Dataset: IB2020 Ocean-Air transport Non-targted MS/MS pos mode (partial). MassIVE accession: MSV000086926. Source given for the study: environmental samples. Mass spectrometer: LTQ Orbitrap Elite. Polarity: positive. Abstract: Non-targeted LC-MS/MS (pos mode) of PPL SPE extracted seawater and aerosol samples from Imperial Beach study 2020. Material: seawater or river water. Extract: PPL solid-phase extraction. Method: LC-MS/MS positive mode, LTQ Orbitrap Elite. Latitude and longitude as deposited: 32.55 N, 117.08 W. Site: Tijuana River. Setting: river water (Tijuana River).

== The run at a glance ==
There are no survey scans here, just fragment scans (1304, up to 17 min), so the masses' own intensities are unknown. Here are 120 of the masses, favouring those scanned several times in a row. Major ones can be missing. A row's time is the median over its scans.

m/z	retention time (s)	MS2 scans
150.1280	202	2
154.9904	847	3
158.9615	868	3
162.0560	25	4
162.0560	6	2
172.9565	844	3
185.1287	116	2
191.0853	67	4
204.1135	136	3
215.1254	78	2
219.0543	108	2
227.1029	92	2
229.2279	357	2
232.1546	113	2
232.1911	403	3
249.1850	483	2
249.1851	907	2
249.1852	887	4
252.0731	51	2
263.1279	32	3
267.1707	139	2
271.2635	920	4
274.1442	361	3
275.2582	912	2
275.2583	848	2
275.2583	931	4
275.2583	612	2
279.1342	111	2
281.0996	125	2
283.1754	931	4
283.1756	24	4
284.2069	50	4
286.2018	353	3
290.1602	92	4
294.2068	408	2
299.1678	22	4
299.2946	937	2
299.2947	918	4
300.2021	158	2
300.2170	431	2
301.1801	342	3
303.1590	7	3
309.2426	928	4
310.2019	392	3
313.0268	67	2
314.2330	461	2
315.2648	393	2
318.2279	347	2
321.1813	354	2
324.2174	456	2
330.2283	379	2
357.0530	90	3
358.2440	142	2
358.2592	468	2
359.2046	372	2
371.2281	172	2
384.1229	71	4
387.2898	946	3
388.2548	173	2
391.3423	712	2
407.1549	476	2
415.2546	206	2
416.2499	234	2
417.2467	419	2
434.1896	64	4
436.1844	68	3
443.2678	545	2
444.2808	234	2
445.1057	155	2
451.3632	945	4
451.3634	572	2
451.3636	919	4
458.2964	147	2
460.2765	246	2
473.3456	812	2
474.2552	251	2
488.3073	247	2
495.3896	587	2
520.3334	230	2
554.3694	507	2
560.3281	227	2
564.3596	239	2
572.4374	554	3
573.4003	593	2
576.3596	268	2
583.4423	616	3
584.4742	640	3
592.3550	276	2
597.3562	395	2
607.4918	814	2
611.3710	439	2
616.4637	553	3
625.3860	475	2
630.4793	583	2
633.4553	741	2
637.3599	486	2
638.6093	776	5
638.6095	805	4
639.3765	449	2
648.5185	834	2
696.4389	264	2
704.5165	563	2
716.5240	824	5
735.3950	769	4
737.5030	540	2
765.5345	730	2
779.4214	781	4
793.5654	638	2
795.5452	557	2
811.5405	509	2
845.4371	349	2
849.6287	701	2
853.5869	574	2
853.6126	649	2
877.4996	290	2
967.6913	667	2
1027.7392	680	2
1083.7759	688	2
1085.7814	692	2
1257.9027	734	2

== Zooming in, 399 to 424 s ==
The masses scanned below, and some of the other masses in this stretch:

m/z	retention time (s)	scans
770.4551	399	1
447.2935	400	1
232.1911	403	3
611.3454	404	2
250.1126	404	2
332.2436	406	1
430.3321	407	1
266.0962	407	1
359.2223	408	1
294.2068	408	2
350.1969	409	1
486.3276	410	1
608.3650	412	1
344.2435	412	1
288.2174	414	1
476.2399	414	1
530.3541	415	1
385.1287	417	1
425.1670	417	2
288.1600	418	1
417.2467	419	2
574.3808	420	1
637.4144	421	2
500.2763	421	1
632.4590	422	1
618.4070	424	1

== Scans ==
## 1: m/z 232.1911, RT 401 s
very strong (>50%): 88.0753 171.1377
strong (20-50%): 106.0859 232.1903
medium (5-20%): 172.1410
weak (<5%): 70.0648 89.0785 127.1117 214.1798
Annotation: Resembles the [M+H]+ spectrum of Lauryl diethanolamide (CCCCCCCCCCCC(=O)N(CCO)CCO, m/z 288.2533); the precursor differs by -C4H8. Ion C12H26NO3+, neutral C12H25NO3. Reads as C4H8 fewer (shorter chain). The formula is firmer than the structure.
Assigned peaks:
232.1903 precursor
214.1798 C12H24NO2+ loss of H2O
171.1377 C10H19O2+ loss of C2H7NO
127.1117 C8H15O+ loss of C4H11NO2
106.0859 C4H12NO2+ loss of C8H14O
88.0753 C4H10NO+ loss of C8H16O2
70.0648 C4H8N+ loss of C8H18O3

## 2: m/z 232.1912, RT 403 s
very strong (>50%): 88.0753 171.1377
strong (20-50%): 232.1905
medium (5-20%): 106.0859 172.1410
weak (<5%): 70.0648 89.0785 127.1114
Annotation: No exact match. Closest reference: Lauryl diethanolamide, CCCCCCCCCCCC(=O)N(CCO)CCO ([M+H]+ 288.2533), shifted by -56.0626 (-C4H8). Formula C12H25NO3, [M+H]+. Most simply C4H8 fewer (shorter chain), position undetermined. The scaffold is a hypothesis.
Assigned peaks:
232.1905 precursor
171.1377 C10H19O2+ loss of C2H7NO
127.1114 C8H15O+ loss of C4H11NO2
106.0859 C4H12NO2+ loss of C8H14O
88.0753 C4H10NO+ loss of C8H16O2
70.0648 C4H8N+ loss of C8H18O3

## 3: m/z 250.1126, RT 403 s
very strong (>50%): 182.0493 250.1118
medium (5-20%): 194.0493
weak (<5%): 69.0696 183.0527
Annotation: Tentatively N-(3-methylbut-2-enyl)-2-methylsulfanyl-7H-purin-6-amine, CSc1nc(NCC=C(C)C)c2[nH]cnc2n1 (C11H15N5S, [M+H]+). Estimated probability 0.62.
Structure candidates for C11H15N5S [M+H]+, most likely first:
N-(3-methylbut-2-enyl)-2-methylsulfanyl-7H-purin-6-amine, CSc1nc(NCC=C(C)C)c2[nH]cnc2n1: 0.62
other: 0.38
Assigned peaks:
250.1118 precursor
194.0493 C7H8N5S+ loss of C4H8
182.0493 C6H8N5S+ loss of C5H8

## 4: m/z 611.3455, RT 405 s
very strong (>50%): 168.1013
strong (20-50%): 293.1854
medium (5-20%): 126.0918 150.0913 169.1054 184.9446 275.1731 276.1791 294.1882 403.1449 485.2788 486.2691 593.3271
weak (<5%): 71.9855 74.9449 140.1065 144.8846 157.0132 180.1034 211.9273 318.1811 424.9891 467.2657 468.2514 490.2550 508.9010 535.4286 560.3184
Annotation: C33H47N4O7+; most likely C33H46N4O7 as [M+H]+. No structure assigned. Estimated probability 0.80. Class: Tetrapyrroles and derivatives. A better scan would help confirm this.
Assigned peaks:
486.2691 C27H38N2O6+•
485.2788 C31H37N2O3+
293.1854 C16H25N2O3+
168.1013 C9H14NO2+
157.0132 C6H5O5+
150.0913 C9H12NO+
126.0918 C7H12NO+

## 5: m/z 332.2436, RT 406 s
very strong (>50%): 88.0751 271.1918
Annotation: Tentative composition C17H34NO5+. Estimated probability 0.81.
Assigned peaks:
88.0751 C4H10NO+

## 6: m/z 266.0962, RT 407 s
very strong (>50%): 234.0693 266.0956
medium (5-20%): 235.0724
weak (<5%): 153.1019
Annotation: Tentative composition C12H16N3O2S+. Estimated probability 0.89.
Assigned peaks:
266.0956 precursor
234.0693 C11H12N3OS+ loss of CH4O

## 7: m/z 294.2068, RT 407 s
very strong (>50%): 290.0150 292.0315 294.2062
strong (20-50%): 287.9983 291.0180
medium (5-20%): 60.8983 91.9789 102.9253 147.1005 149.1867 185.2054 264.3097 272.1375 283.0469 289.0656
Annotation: Tentative composition C17H28NO3+.

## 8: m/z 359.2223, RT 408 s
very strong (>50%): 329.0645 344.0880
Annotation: Ion formula C22H31O4+; adduct and structure open. A better scan would help confirm this.

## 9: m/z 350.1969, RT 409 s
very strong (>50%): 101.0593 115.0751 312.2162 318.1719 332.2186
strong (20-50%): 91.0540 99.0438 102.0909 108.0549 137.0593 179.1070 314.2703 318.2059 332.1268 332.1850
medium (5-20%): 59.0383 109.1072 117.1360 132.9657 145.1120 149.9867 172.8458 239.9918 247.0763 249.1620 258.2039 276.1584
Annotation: Tentative composition C19H28NO5+. A better scan would help confirm this.

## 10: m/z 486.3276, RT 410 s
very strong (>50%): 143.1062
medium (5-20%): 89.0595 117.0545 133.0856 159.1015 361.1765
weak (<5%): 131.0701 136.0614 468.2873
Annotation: C22H48NO10+; most likely C22H44O10 as [M+NH4]+. No structure assigned. Estimated probability 0.94.
Structure candidates for C22H44O10 [M+NH4]+, most likely first:
CCCCCC(=O)OCCOCCOCCOCCOCCOCCOCCOCCO: 0.53
other: 0.47
Assigned peaks:
159.1015 C8H15O3+
143.1062 C8H15O2+
133.0856 C6H13O3+
117.0545 C5H9O3+
89.0595 C4H9O2+

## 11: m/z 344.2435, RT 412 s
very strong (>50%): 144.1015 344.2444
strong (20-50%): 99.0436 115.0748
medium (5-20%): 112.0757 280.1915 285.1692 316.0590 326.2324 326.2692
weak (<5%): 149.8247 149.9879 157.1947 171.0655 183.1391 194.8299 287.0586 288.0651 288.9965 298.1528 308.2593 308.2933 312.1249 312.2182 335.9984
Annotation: Neutral losses: H2O to 326.2324, C3H9N to 285.1692. Candidate ion formulas, none certain: C18H34NO5+, score 0.92. Top candidate: [M+H]+ of C18H33NO5. Under C18H34NO5+: fragments: 285.1692 C15H25O5+, 171.0655 C8H11O4+, 144.1015 C7H14NO2+, 115.0748 C6H11O2+, 112.0757 C6H10NO+, 99.0436 C5H7O2+.

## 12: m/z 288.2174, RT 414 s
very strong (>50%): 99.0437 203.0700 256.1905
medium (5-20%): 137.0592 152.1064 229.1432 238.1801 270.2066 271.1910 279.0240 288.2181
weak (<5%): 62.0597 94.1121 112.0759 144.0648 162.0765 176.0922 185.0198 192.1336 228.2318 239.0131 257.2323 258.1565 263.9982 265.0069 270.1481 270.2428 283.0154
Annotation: Tentative composition C15H30NO4+. Estimated probability 0.85.
Assigned peaks:
288.2181 precursor
256.1905 C14H26NO3+ loss of CH4O
238.1801 C14H24NO2+
229.1432 C12H21O4+ loss of C3H9N
152.1064 C9H14NO+
137.0592 C8H9O2+
99.0437 C5H7O2+ loss of C10H23NO2
62.0597 C2H8NO+

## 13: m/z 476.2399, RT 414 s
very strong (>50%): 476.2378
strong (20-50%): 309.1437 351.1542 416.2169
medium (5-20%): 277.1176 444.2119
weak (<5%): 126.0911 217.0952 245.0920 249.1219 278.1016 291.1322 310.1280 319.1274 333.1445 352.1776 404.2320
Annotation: Tentative composition C24H34N3O7+. Estimated probability 0.51.
Assigned peaks:
476.2378 precursor
444.2119 C23H30N3O6+ loss of CH4O
416.2169 C22H30N3O5+ loss of C2H4O2
352.1776 C21H24N2O3+•
351.1542 C17H23N2O6+ loss of C7H11NO
319.1274 C16H19N2O5+ loss of C8H15NO2
310.1280 C15H20NO6+ loss of C9H14N2O
309.1437 C15H21N2O5+ loss of C9H13NO2
291.1322 C15H19N2O4+ loss of C9H15NO3
278.1016 C14H16NO5+ loss of C10H18N2O2
277.1176 C14H17N2O4+ loss of C10H17NO3
249.1219 C13H17N2O3+
245.0920 C13H13N2O3+
126.0911 C7H12NO+

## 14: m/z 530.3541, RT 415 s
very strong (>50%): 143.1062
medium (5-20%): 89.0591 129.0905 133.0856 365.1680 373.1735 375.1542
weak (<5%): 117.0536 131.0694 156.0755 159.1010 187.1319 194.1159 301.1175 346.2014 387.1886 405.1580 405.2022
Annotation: Tentative composition C24H52NO11+. Estimated probability 0.51.
Assigned peaks:
143.1062 C8H15O2+
133.0856 C6H13O3+
129.0905 C7H13O2+
117.0536 C5H9O3+
89.0591 C4H9O2+

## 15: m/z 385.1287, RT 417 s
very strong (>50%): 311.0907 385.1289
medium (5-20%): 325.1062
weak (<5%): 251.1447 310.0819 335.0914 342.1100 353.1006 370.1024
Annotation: C21H21O7+; most likely C21H20O7 as [M+H]+. No structure assigned. Estimated probability 0.96.
Assigned peaks:
385.1289 precursor
353.1006 C20H17O6+ loss of CH4O
325.1062 C19H17O5+ loss of C2H4O2
311.0907 C18H15O5+ loss of C3H6O2

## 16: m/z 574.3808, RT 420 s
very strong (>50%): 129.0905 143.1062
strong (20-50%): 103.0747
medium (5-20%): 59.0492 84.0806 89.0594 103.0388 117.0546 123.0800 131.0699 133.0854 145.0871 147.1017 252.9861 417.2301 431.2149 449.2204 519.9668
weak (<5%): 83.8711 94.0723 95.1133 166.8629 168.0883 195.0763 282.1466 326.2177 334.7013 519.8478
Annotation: Tentative composition C26H56NO12+. Estimated probability 0.59.
Structure candidates for C26H52O12 [M+NH4]+, most likely first:
CCC(C)C(=O)OCCOCCOCCOCCOCCOCCOCCOCCOCCOCCOC: 0.14
C=CCOCCOCCOCCOCCOCCOCCOCCOCCOCCOCCOCCOC: 0.03
other: 0.83
Assigned peaks:
417.2301 C17H37O11+ loss of C9H19NO
147.1017 C7H15O3+
143.1062 C8H15O2+
133.0854 C6H13O3+
131.0699 C6H11O3+
129.0905 C7H13O2+
123.0800 C8H11O+
117.0546 C5H9O3+
103.0747 C5H11O2+
103.0388 C4H7O3+
89.0594 C4H9O2+
84.0806 C5H10N+
59.0492 C3H7O+

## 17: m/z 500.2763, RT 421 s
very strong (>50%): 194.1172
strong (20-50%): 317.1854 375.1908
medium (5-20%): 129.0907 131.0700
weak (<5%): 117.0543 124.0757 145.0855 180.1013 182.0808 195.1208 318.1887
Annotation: Tentative composition C27H38N3O6+. Estimated probability 0.51.
Assigned peaks:
375.1908 C20H27N2O5+ loss of C7H11NO
317.1854 C18H25N2O3+ loss of C9H13NO3
194.1172 C11H16NO2+
182.0808 C9H12NO3+
131.0700 C6H11O3+
129.0907 C7H13O2+
117.0543 C5H9O3+

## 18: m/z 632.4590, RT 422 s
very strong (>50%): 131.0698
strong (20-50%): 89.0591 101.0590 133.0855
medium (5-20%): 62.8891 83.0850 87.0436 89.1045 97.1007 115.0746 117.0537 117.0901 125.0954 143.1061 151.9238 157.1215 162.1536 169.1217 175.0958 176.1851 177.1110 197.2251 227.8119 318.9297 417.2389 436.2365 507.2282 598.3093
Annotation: C30H66NO12+; most likely C30H62O12 as [M+NH4]+. No structure assigned. A better scan would help confirm this. Estimated probability 0.75.
Assigned peaks:
197.2251 C14H29+
177.1110 C8H17O4+
175.0958 C8H15O4+
169.1217 C10H17O2+
157.1215 C9H17O2+
143.1061 C8H15O2+
133.0855 C6H13O3+
131.0698 C6H11O3+
125.0954 C8H13O+
117.0901 C6H13O2+
117.0537 C5H9O3+
115.0746 C6H11O2+
101.0590 C5H9O2+
97.1007 C7H13+
89.0591 C4H9O2+
87.0436 C4H7O2+
83.0850 C6H11+

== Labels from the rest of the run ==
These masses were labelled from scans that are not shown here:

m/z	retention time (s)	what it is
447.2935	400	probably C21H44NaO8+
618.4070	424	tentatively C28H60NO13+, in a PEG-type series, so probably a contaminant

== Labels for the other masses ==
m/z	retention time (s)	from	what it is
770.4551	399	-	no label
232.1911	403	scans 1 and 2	probably C12H25NO3 [M+H]+
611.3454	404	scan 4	probably C33H46N4O7 [M+H]+
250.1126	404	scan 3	tentatively N-(3-methylbut-2-enyl)-2-methylsulfanyl-7H-purin-6-amine, C11H15N5S [M+H]+
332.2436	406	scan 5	tentatively C17H34NO5+
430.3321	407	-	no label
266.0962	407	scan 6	tentatively C12H16N3O2S+
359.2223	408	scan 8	probably C22H31O4+
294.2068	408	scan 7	tentatively C17H28NO3+
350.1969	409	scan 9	tentatively C19H28NO5+
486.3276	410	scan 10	probably C22H44O10 [M+NH4]+, in a PEG-type series, so probably a contaminant
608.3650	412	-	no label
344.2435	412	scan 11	no label
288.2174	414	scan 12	tentatively C15H30NO4+
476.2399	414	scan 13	tentatively C24H34N3O7+
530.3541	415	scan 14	tentatively C24H52NO11+, in a PEG-type series, so probably a contaminant
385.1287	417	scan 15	probably C21H20O7 [M+H]+
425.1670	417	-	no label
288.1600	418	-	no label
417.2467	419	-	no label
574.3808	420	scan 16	tentatively C26H56NO12+, in a PEG-type series, so probably a contaminant
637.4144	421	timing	probably [M+Na]+ of the molecule that gives 632.4590 (C30H62O12)
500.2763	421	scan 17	tentatively C27H38N3O6+
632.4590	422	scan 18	probably C30H62O12 [M+NH4]+

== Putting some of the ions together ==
- At 422 s, 2 masses probably come from one molecule, C30H62O12: 632.4590 [M+NH4]+ and 637.4144 [M+Na]+.